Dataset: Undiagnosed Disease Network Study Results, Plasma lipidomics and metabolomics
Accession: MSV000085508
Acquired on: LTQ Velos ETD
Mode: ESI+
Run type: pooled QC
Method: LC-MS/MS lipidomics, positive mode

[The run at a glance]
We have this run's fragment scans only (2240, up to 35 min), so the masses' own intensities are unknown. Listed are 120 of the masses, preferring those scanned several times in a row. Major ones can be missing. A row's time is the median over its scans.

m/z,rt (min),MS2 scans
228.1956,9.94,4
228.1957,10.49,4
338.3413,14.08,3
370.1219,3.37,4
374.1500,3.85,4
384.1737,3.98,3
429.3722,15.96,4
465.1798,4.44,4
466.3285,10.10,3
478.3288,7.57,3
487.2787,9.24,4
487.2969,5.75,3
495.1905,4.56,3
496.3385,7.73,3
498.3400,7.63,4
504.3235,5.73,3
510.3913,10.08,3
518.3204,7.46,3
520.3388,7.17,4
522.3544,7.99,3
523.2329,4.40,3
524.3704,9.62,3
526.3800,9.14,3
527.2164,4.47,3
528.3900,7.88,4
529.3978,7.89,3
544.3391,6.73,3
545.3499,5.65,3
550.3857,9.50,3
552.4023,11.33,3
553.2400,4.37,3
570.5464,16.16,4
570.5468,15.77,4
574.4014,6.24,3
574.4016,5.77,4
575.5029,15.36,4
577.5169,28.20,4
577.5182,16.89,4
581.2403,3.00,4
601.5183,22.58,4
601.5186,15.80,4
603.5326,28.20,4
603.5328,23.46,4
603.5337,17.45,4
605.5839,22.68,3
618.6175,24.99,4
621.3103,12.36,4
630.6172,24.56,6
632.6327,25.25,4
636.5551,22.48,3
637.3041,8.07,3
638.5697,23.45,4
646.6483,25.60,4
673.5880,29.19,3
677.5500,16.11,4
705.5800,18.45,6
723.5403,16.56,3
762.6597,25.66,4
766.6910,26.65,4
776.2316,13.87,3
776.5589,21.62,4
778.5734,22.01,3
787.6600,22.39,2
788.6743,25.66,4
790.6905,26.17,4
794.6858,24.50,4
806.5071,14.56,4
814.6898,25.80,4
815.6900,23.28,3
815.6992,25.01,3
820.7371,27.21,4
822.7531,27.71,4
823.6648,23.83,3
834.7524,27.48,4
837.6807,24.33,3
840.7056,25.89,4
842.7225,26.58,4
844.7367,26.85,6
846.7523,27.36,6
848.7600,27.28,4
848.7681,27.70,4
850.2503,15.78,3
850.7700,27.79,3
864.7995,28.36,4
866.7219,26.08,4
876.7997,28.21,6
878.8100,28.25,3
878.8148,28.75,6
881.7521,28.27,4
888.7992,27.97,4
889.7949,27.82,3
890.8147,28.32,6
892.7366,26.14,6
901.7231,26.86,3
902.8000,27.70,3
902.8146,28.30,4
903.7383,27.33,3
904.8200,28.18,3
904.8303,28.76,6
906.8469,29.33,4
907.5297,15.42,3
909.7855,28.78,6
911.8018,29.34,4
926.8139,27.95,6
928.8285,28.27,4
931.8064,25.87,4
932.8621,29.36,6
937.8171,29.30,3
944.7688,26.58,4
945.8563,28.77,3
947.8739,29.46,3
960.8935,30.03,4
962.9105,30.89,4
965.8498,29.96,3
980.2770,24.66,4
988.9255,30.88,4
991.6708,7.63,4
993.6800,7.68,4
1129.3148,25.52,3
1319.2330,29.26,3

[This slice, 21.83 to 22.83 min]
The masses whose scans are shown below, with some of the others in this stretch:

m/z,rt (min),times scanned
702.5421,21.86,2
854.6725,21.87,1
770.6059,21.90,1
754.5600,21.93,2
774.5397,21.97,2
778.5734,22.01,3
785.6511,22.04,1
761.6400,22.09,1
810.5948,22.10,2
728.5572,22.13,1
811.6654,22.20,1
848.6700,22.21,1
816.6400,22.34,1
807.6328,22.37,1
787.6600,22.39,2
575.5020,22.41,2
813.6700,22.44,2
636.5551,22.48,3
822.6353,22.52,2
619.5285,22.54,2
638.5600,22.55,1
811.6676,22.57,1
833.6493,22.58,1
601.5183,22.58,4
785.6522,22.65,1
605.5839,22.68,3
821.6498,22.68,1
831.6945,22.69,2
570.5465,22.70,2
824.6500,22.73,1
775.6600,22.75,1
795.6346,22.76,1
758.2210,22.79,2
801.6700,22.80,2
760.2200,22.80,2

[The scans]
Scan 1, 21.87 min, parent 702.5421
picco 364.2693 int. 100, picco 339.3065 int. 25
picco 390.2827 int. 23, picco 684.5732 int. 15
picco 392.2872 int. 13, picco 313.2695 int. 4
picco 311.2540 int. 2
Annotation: Composition C39H77NO7P+; not identified further. A better scan would help confirm this.

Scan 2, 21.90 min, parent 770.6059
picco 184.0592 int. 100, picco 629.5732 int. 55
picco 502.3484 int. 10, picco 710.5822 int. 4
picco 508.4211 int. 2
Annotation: Best ion formula, uncertain: C44H85NO7P+. A better scan would help confirm this.

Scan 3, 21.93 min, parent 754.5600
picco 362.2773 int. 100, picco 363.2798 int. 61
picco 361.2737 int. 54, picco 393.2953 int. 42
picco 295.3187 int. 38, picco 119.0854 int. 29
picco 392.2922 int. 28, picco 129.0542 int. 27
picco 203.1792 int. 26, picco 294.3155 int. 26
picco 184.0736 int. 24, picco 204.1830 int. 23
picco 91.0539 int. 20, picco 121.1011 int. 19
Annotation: By mass alone: 121.1011 C9H13+, 119.0854 C9H11+, 91.0539 C7H7+. Commonly read as 91.0539 (benzyl or tropylium), though other structures fit. No formula scored well. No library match.

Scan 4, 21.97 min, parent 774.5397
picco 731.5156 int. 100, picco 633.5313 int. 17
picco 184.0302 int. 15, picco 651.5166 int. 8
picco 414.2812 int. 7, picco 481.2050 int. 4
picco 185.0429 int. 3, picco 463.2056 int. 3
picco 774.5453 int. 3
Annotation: Best ion formula, uncertain: C43H78NNaO7P+. A better scan would help confirm this.

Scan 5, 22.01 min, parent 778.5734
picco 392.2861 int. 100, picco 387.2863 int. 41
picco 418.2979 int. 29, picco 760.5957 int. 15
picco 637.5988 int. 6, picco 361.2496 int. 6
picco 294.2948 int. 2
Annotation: Composition C45H81NO7P+; not identified further.

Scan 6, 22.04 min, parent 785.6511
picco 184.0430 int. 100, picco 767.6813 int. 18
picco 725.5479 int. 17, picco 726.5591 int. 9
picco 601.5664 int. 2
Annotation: Likely the lipid SM 40:2;O2 (C45H89N2O6P, [M+H]+). A better scan would help confirm this.

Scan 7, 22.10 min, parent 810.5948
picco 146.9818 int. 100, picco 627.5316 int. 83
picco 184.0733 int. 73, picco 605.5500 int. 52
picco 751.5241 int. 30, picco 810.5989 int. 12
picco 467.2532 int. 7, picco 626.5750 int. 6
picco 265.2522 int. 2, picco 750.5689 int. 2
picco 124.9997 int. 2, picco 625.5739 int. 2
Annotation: Best ion formula, uncertain: C44H86NNaO8P+. A better scan would help confirm this.
Assigned peaks:
- 146.9818: C2H5NaO4P+
- 467.2532: C23H41NaO6P+
- 751.5241: C41H77NaO8P+ (C3H9N lost)
- 810.5989: precursor

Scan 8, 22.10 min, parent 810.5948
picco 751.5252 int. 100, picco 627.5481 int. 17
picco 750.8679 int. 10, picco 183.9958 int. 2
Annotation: Best ion formula, uncertain: C44H86NNaO8P+. A better scan would help confirm this.
Assigned peaks:
- 751.5252: C41H77NaO8P+ (C3H9N lost)

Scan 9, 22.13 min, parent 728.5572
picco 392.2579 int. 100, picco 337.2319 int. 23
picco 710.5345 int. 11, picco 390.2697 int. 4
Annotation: Likely the lipid PE 36:1 (C41H80NO8P, [M+H-H2O]+). A better scan would help confirm this.
Assigned peaks:
- 392.2579: C26H34NO2+

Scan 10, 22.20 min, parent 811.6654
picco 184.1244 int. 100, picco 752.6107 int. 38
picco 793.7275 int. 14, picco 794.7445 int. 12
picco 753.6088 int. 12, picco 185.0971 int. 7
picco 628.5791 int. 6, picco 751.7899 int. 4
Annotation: C47H92N2O6P+; most likely C47H91N2O6P as [M+H]+. No structure assigned. A better scan would help confirm this.

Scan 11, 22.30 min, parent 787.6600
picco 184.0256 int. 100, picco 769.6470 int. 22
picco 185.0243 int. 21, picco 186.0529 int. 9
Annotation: Best ion formula, uncertain: C45H90N2O6P+. The selected precursor is its M+2 isotope peak.

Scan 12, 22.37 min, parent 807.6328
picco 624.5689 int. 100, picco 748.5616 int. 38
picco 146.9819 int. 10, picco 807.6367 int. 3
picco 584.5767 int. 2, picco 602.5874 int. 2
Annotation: Tentatively the lipid SM 40:2;O2 (C45H89N2O6P, [M+Na]+).
Assigned peaks:
- 146.9819: C2H5NaO4P+
- 748.5616: C42H80NNaO6P+ (C3H9N lost)
- 807.6367: precursor

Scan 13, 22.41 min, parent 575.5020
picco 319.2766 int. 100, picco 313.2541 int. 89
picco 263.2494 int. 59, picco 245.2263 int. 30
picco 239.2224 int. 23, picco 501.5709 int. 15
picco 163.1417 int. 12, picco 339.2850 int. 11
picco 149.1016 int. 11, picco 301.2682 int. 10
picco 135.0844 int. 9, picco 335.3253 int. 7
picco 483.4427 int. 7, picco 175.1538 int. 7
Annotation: Best ion formula, uncertain: C37H67O4+. Much of the strong signal is not assigned to this ion.

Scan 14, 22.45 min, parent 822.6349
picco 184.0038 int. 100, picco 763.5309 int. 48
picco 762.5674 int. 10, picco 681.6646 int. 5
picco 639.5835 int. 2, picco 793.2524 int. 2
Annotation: Best ion formula, uncertain: C48H89NO7P+. A better scan would help confirm this.

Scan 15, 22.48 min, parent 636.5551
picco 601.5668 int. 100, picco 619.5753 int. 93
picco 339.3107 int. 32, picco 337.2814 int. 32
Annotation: Best ion formula, uncertain: C39H74NO5+. A better scan would help confirm this. Much of the strong signal is not assigned to this ion.

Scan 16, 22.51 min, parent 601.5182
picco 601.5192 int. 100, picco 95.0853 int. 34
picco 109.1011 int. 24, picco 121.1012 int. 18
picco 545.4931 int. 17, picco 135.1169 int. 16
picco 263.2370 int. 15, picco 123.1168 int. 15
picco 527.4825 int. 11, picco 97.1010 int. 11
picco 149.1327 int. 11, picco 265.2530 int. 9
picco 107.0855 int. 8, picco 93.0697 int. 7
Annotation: Best ion formula, uncertain: C39H69O4+.
Assigned peaks:
- 93.0697: C7H9+
- 95.0853: C7H11+
- 97.1010: C7H13+
- 107.0855: C8H11+
- 109.1011: C8H13+
- 121.1012: C9H13+
- 123.1168: C9H15+
- 135.1169: C10H15+
- 149.1327: C11H17+
- 263.2370: C18H31O+
- 265.2530: C18H33O+
- 527.4825: C36H63O2+ (C3H6O2 lost)
- 545.4931: C36H65O3+ (C3H4O lost)
- 601.5192: precursor

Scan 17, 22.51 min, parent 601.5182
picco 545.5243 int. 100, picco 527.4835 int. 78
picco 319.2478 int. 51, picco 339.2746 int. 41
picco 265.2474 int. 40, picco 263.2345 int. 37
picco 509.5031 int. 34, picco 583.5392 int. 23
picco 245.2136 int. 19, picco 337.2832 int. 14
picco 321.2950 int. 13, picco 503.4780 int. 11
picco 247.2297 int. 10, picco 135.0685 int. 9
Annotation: Best ion formula, uncertain: C39H69O4+.

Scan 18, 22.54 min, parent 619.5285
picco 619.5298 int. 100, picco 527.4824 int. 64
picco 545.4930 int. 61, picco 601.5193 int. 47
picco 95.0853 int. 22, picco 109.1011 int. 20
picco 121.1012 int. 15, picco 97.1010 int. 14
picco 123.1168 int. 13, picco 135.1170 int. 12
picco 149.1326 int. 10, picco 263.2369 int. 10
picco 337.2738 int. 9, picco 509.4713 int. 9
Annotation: C39H71O5+; most likely C39H70O5 as [M+H]+. No structure assigned.
Assigned peaks:
- 95.0853: C7H11+
- 97.1010: C7H13+
- 109.1011: C8H13+
- 121.1012: C9H13+
- 123.1168: C9H15+
- 135.1170: C10H15+
- 149.1326: C11H17+
- 263.2369: C18H31O+
- 337.2738: C21H37O3+
- 509.4713: C36H61O+
- 527.4824: C36H63O2+ (C3H8O3 lost)
- 545.4930: C36H65O3+ (C3H6O2 lost)
- 601.5193: C39H69O4+ (H2O lost)
- 619.5298: precursor

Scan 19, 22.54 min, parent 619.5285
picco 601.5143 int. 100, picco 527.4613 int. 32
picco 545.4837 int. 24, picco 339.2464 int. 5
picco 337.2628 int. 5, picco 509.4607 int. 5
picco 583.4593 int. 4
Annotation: Composition C39H71O5+; not identified further. A better scan would help confirm this.

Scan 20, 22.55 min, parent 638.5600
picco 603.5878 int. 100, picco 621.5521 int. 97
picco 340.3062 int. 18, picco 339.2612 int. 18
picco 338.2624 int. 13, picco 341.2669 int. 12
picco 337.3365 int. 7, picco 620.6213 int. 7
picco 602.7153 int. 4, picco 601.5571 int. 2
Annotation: Likely inorganic or metal-containing ion. A better scan would help confirm this.

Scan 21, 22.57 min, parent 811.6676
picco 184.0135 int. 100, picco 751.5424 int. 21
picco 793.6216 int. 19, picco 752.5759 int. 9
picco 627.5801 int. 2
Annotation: Likely the lipid SM 42:3;O2 (C47H91N2O6P, [M+H]+). A better scan would help confirm this.

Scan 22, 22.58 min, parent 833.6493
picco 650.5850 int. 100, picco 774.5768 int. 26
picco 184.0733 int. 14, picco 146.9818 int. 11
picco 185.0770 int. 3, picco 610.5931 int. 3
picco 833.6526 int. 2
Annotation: Comes out with scan 21, and the two masses fit one molecule, C47H91N2O6P, as [M+H]+ there and [M+Na]+ here. The ion is then C47H91N2NaO6P+.
Assigned peaks:
- 146.9818: C2H5NaO4P+
- 774.5768: C44H82NNaO6P+ (C3H9N lost)
- 833.6526: precursor

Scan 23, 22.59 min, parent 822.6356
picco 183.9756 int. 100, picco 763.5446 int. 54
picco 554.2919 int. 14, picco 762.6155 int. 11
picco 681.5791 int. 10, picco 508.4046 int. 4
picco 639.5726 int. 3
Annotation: Best ion formula, uncertain: C48H89NO7P+. A better scan would help confirm this.

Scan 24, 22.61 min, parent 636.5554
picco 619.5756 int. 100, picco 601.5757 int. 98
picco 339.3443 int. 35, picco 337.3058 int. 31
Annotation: Likely inorganic or metal-containing ion.

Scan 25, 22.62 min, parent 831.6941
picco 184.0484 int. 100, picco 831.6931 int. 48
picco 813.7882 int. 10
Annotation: Likely the lipid SM 42:1;O3 (C47H95N2O7P, [M+H]+). A better scan would help confirm this.
Assigned peaks:
- 184.0484: C7H8N2O4+•
- 831.6931: precursor

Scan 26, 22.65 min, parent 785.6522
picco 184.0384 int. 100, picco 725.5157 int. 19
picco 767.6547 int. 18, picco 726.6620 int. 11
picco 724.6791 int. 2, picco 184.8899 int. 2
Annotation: Best ion formula, uncertain: C45H90N2O6P+.
Assigned peaks:
- 184.0384: C11H6NO2+

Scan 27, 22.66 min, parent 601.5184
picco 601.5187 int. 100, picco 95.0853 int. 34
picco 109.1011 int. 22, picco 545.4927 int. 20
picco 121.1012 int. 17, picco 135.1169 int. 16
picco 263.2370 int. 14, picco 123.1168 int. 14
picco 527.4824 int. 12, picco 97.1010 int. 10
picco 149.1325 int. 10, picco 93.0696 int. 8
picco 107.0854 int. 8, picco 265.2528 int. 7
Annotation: C39H69O4+; most likely C39H70O5 as [M+H-H2O]+. No structure assigned.
Assigned peaks:
- 93.0696: C7H9+
- 95.0853: C7H11+
- 97.1010: C7H13+
- 107.0854: C8H11+
- 109.1011: C8H13+
- 121.1012: C9H13+
- 123.1168: C9H15+
- 135.1169: C10H15+
- 149.1325: C11H17+
- 263.2370: C18H31O+
- 265.2528: C18H33O+
- 527.4824: C36H63O2+ (C3H6O2 lost)
- 545.4927: C36H65O3+ (C3H4O lost)
- 601.5187: precursor

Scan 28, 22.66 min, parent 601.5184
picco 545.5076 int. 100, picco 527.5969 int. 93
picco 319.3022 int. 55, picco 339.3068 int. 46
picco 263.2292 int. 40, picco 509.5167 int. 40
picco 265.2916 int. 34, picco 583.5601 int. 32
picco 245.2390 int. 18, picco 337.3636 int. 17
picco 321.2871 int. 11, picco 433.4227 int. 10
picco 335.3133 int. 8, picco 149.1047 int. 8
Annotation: Best ion formula, uncertain: C39H69O4+. Much of the strong signal is not assigned to this ion.

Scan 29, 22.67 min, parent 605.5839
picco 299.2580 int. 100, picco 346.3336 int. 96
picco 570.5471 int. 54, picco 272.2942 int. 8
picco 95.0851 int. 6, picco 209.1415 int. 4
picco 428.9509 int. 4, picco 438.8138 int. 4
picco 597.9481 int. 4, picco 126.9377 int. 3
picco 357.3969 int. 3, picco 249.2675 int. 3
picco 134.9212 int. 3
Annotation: Likely inorganic or metal-containing ion. A better scan would help confirm this.

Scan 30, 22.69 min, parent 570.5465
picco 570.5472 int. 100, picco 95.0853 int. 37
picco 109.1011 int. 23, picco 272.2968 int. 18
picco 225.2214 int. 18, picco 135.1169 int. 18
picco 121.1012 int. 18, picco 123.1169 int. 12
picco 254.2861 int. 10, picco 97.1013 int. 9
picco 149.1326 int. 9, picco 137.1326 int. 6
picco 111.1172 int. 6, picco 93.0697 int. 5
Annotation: By mass alone: 149.1326 C11H17+, 137.1326 C10H17+, 135.1169 C10H15+, 123.1169 C9H15+, 121.1012 C9H13+, 111.1172 C8H15+, 109.1011 C8H13+, 97.1013 C7H13+, 95.0853 C7H11+, 93.0697 C7H9+. No formula scored well. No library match.

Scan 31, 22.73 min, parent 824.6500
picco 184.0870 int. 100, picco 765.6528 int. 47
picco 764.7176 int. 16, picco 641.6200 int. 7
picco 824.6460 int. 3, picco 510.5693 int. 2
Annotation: Best ion formula, uncertain: C48H91NO7P+. A better scan would help confirm this.

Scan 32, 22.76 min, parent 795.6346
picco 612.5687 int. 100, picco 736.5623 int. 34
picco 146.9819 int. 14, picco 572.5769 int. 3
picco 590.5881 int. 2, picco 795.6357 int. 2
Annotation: C44H89N2NaO6P+; most likely C44H89N2O6P as [M+Na]+. No structure assigned. Class: Sphingolipids.
Assigned peaks:
- 146.9819: C2H5NaO4P+
- 736.5623: C41H80NNaO6P+ (C3H9N lost)
- 795.6357: precursor

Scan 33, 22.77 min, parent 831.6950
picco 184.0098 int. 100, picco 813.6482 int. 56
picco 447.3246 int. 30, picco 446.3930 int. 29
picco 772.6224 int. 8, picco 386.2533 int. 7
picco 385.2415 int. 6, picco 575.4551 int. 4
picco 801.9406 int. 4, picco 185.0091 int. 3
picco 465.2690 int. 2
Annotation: Best ion formula, uncertain: C47H96N2O7P+. A better scan would help confirm this.

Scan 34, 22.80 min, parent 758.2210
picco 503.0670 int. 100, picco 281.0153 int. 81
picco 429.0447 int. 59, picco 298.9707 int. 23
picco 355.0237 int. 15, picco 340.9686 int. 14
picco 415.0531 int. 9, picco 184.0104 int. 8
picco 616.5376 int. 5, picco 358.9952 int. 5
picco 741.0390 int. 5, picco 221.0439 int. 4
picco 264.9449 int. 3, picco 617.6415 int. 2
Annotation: Likely siloxane background ion. A better scan would help confirm this.

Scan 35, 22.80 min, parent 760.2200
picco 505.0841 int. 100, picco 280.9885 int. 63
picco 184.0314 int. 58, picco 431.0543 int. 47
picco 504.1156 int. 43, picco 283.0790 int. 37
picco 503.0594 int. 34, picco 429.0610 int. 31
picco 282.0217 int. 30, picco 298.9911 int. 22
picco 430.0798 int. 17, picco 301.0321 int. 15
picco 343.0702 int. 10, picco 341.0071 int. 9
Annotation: Likely siloxane background ion. A better scan would help confirm this.

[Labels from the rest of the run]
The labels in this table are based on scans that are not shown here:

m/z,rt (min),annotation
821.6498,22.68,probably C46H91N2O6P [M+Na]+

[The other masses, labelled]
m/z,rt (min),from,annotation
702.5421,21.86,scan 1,probably C39H77NO7P+
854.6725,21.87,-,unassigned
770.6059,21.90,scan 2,tentatively C44H85NO7P+
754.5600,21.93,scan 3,unassigned
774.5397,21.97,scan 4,tentatively C43H78NNaO7P+
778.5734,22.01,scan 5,probably C45H81NO7P+
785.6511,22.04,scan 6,"likely SM 40:2;O2, C45H89N2O6P [M+H]+"
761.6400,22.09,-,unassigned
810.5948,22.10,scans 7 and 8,tentatively C44H86NNaO8P+
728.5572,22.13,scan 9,"likely PE 36:1, C41H80NO8P [M+H-H2O]+"
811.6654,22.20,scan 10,probably C47H91N2O6P [M+H]+
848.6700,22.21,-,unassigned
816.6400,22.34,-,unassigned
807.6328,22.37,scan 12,"tentatively SM 40:2;O2, C45H89N2O6P [M+Na]+"
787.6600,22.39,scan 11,perhaps an isotope peak of C45H90N2O6P+
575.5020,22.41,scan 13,tentatively C37H67O4+ (the spectrum may be mixed)
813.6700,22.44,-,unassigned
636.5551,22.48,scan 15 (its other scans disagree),tentatively C39H74NO5+ (the spectrum may be mixed)
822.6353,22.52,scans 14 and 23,tentatively C48H89NO7P+
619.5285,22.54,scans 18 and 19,probably C39H70O5 [M+H]+
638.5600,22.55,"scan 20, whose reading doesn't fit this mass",unassigned
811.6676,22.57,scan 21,"likely SM 42:3;O2, C47H91N2O6P [M+H]+"
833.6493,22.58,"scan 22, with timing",probably [M+Na]+ of the molecule that gives 811.6676 (likely SM 42:3;O2)
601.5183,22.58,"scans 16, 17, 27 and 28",probably C39H70O5 [M+H-H2O]+
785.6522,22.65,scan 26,tentatively C45H90N2O6P+
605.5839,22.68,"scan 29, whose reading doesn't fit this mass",unassigned
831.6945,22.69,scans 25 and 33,"likely SM 42:1;O3, C47H95N2O7P [M+H]+"
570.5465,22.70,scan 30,unassigned
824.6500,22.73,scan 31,tentatively C48H91NO7P+
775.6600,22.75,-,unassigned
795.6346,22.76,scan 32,probably C44H89N2O6P [M+Na]+
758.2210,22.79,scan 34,probably a siloxane background ion
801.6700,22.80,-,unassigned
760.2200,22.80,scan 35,probably a siloxane background ion

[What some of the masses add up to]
- At 22.57 min, 2 masses probably come from one molecule, likely SM 42:3;O2 (C47H91N2O6P): 811.6676 [M+H]+ and 833.6493 [M+Na]+.